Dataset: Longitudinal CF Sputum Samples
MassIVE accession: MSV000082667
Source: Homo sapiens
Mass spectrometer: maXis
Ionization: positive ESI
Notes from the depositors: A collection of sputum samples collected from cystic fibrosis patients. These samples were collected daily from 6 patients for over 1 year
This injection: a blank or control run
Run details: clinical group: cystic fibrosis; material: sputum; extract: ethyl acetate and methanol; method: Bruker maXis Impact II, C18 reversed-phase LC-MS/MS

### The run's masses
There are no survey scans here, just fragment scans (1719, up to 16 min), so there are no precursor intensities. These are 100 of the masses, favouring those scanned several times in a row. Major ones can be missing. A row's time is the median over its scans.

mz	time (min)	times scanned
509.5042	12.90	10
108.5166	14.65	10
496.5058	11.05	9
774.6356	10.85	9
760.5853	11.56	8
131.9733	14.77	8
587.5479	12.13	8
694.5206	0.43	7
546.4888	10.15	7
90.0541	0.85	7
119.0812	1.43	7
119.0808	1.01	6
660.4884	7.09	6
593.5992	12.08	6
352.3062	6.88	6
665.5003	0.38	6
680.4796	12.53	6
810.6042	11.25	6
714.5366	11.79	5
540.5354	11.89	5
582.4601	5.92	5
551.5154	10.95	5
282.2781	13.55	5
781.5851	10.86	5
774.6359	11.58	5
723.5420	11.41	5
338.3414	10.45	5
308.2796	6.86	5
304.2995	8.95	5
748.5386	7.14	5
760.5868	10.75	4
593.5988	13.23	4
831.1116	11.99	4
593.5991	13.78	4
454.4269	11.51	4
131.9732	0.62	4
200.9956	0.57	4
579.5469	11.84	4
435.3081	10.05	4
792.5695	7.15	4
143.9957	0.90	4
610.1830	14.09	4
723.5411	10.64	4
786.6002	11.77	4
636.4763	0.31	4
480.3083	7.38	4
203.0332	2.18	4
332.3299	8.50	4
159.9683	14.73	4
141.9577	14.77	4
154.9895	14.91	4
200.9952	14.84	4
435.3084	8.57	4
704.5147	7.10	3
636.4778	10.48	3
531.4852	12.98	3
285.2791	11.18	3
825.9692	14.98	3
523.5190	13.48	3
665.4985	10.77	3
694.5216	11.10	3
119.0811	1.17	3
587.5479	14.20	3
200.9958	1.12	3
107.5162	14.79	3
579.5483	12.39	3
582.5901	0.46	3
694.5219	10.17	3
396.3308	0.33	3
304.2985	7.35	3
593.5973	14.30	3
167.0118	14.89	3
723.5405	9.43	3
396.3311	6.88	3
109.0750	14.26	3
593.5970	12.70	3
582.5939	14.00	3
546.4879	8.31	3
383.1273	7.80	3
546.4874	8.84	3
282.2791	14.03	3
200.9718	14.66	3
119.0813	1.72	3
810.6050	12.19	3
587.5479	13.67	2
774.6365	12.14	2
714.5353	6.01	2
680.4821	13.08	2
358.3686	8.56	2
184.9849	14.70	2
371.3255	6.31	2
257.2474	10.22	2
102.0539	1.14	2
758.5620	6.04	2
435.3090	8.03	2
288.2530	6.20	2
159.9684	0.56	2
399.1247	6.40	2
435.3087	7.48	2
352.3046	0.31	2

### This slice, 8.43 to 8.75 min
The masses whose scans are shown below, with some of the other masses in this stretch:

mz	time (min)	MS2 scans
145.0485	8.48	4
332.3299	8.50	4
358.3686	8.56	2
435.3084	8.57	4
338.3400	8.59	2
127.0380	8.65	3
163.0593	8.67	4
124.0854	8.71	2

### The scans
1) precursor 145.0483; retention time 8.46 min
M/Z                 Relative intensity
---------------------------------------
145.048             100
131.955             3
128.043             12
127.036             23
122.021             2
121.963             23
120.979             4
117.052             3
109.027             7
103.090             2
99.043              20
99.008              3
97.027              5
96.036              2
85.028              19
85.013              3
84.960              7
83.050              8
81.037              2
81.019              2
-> Best ion formula, uncertain: C6H9O4+. This scan alone may not settle the call.

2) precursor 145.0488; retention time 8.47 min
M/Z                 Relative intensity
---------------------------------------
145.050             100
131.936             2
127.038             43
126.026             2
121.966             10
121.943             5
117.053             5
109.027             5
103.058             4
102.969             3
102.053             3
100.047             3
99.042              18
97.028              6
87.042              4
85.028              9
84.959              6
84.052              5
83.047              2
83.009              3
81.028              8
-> Best ion formula, uncertain: C6H9O4+. This scan alone may not settle the call.
Peaks:
  83.047 C5H7O+ (loss of CH2O3)
  85.028 C4H5O2+ (loss of C2H4O2)
  97.028 C5H5O2+ (loss of CH4O2)
  109.027 C6H5O2+ (loss of 2 H2O)
  127.038 C6H7O3+ (loss of H2O)
  145.050 precursor

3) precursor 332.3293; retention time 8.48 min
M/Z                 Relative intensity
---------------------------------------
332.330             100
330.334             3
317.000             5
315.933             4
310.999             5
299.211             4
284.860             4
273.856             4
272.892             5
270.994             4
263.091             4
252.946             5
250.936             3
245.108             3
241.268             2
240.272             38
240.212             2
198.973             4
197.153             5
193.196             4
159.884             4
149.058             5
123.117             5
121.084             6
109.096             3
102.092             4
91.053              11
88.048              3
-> Best ion formula, uncertain: C23H42N+.

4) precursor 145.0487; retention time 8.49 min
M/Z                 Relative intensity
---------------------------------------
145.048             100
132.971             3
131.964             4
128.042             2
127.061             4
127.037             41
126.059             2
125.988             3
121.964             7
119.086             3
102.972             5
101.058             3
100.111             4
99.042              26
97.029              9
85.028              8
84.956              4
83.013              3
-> Best ion formula, uncertain: C6H9O4+. This scan alone may not settle the call.

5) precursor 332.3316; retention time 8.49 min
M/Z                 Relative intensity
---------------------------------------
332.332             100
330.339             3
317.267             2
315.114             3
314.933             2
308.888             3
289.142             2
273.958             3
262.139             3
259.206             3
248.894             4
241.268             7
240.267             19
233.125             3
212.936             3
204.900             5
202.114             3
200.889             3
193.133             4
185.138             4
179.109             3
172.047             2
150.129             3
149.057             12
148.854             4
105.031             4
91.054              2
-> [M]+ of C23H42N; a weak lead is Benzyl-dimethyl-tetradecylammonium, CCCCCCCCCCCCCC[N+](C)(C)Cc1ccccc1 or something close to it.

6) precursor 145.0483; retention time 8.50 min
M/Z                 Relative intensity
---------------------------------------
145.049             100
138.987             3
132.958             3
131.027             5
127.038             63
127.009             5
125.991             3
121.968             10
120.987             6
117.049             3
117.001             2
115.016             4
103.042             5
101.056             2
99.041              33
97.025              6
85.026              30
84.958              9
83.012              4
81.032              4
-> Best ion formula, uncertain: C6H9O4+. This scan alone may not settle the call.

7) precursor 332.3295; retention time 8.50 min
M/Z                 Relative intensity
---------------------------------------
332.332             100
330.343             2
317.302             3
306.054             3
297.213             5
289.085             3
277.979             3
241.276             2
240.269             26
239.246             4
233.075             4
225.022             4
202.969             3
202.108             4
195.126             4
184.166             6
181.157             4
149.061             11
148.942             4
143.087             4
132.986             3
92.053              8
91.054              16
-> [M]+ of C23H42N: Benzyl-dimethyl-tetradecylammonium, CCCCCCCCCCCCCC[N+](C)(C)Cc1ccccc1, or an isomer much like it.

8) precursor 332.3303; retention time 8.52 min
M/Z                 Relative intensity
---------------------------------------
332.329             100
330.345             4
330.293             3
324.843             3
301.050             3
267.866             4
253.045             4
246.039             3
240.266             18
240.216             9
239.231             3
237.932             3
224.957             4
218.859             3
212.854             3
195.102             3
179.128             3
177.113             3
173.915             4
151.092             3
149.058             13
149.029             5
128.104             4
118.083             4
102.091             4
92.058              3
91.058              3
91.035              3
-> Best ion formula, uncertain: C23H42N+.

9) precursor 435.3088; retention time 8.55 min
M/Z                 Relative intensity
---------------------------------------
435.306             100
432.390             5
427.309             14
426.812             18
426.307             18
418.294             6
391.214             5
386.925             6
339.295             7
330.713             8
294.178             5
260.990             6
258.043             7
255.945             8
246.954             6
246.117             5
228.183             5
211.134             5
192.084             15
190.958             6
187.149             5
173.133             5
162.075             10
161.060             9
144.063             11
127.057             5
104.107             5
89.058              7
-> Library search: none. No confident formula. Small ions: 104.107 C5H14NO+, 89.058 C4H9O2+. Commonly read as 104.107 (choline), 89.058 (polyethylene glycol unit), though other structures fit.

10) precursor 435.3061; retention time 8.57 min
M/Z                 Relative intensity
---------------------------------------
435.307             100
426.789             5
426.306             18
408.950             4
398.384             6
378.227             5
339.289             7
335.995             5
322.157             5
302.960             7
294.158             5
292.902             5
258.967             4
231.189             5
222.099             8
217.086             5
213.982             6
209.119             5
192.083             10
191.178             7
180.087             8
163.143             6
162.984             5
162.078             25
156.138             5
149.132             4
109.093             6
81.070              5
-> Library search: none. No confident formula. Small ions: 163.143 C7H19N2O2+, 149.132 C11H17+, 81.070 C6H9+.

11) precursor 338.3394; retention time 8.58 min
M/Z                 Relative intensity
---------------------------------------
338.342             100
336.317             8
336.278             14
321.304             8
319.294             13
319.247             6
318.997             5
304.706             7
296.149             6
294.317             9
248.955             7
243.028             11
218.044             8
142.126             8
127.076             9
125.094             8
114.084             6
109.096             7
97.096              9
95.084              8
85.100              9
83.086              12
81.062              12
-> Best ion formula, uncertain: C22H44NO+. This scan alone may not settle the call.

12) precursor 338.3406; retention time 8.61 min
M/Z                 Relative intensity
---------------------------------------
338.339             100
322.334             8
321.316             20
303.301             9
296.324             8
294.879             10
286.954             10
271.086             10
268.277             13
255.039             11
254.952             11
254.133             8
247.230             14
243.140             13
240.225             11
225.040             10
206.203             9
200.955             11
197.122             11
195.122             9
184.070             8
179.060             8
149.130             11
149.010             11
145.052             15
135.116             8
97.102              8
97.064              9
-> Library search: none. No confident formula. Losses from the precursor: NH3 to 321.316. Small ions: 135.116 C10H15+, 97.102 C7H13+.

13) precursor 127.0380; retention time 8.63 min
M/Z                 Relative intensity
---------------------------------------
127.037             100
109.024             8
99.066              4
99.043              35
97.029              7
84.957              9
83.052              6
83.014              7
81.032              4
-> Ion formula C6H7O3+; adduct and structure open. This scan alone may not settle the call.
Peaks:
  81.032 C5H5O+ (loss of CH2O2)
  97.029 C5H5O2+ (loss of CH2O)
  99.043 C5H7O2+ (loss of CO)
  127.037 precursor

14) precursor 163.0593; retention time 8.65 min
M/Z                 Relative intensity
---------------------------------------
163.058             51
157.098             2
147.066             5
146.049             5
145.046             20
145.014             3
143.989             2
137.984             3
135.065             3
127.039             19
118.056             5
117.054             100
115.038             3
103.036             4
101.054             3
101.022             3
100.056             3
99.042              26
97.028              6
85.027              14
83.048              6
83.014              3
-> Ion formula C6H11O5+; adduct and structure open.
Peaks:
  83.048 C5H7O+ (loss of CH4O4)
  85.027 C4H5O2+ (loss of C2H6O3)
  97.028 C5H5O2+
  99.042 C5H7O2+ (loss of CH2O2 + H2O)
  117.054 C5H9O3+ (loss of CH2O2)
  127.039 C6H7O3+ (loss of 2 H2O)
  163.058 precursor

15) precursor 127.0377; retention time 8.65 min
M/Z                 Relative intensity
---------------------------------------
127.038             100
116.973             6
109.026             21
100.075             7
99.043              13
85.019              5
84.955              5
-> Ion formula C6H7O3+; adduct and structure open. This scan alone may not settle the call.

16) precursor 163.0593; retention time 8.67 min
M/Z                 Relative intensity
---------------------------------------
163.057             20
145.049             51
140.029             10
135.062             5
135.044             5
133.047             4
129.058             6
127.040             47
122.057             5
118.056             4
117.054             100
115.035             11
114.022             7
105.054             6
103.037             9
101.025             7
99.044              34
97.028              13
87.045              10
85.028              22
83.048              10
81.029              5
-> Ion formula C6H11O5+; adduct and structure open.
Peaks:
  83.048 C5H7O+ (loss of CH4O4)
  85.028 C4H5O2+ (loss of C2H6O3)
  87.045 C4H7O2+ (loss of C2H4O3)
  97.028 C5H5O2+
  99.044 C5H7O2+ (loss of CH2O2 + H2O)
  105.054 C4H9O3+ (loss of C2H2O2)
  117.054 C5H9O3+ (loss of CH2O2)
  127.040 C6H7O3+ (loss of 2 H2O)
  145.049 C6H9O4+ (loss of H2O)

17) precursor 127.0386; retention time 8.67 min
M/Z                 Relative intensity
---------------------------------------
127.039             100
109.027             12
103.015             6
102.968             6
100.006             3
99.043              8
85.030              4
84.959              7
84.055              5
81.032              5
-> Ion formula C6H7O3+; adduct and structure open.
Peaks:
  81.032 C5H5O+ (loss of CH2O2)
  85.030 C4H5O2+ (loss of C2H2O)
  99.043 C5H7O2+ (loss of CO)
  109.027 C6H5O2+ (loss of H2O)
  127.039 precursor

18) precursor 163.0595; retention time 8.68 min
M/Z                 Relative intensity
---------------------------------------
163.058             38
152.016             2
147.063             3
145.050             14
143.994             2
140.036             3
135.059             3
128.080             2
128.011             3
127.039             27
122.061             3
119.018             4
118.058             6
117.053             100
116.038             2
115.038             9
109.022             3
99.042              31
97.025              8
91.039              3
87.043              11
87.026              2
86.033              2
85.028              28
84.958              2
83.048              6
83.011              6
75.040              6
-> Ion formula C6H11O5+; adduct and structure open.
Peaks:
  83.011 C4H3O2+
  83.048 C5H7O+ (loss of CH4O4)
  85.028 C4H5O2+ (loss of C2H6O3)
  87.043 C4H7O2+ (loss of C2H4O3)
  115.038 C5H7O3+ (loss of CH4O2)
  117.053 C5H9O3+ (loss of CH2O2)
  127.039 C6H7O3+ (loss of 2 H2O)
  145.050 C6H9O4+ (loss of H2O)
  163.058 precursor

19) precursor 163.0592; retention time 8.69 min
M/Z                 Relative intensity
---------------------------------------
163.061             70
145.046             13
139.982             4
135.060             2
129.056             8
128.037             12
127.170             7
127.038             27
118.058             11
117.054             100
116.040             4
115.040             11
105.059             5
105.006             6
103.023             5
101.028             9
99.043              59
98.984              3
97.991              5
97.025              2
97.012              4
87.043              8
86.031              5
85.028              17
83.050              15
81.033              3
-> Ion formula C6H11O5+; adduct and structure open.
Peaks:
  83.050 C5H7O+ (loss of CH4O4)
  85.028 C4H5O2+ (loss of C2H6O3)
  87.043 C4H7O2+ (loss of C2H4O3)
  99.043 C5H7O2+ (loss of CH2O2 + H2O)
  115.040 C5H7O3+ (loss of CH4O2)
  117.054 C5H9O3+ (loss of CH2O2)
  127.038 C6H7O3+ (loss of 2 H2O)
  163.061 precursor

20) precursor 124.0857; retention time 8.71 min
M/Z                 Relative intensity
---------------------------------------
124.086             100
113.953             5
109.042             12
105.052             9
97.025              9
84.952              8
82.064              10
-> Best ion formula, uncertain: C6H10N3+. This scan alone may not settle the call.

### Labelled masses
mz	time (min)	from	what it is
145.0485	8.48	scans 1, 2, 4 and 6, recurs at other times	tentatively C6H9O4+ (perhaps background, or a peak's tail)
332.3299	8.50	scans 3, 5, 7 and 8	likely Benzyl-dimethyl-tetradecylammonium or an isomer, C23H42N [M]+, usually a lab contaminant
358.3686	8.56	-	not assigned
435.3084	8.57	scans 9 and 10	not assigned
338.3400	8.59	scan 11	tentatively C22H44NO+
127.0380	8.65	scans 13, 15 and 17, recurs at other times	probably C6H7O3+ (perhaps background, or a peak's tail)
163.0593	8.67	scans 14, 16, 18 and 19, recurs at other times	C6H11O5+ (perhaps background, or a peak's tail)
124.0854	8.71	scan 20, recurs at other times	tentatively C6H10N3+ (perhaps background, or a peak's tail)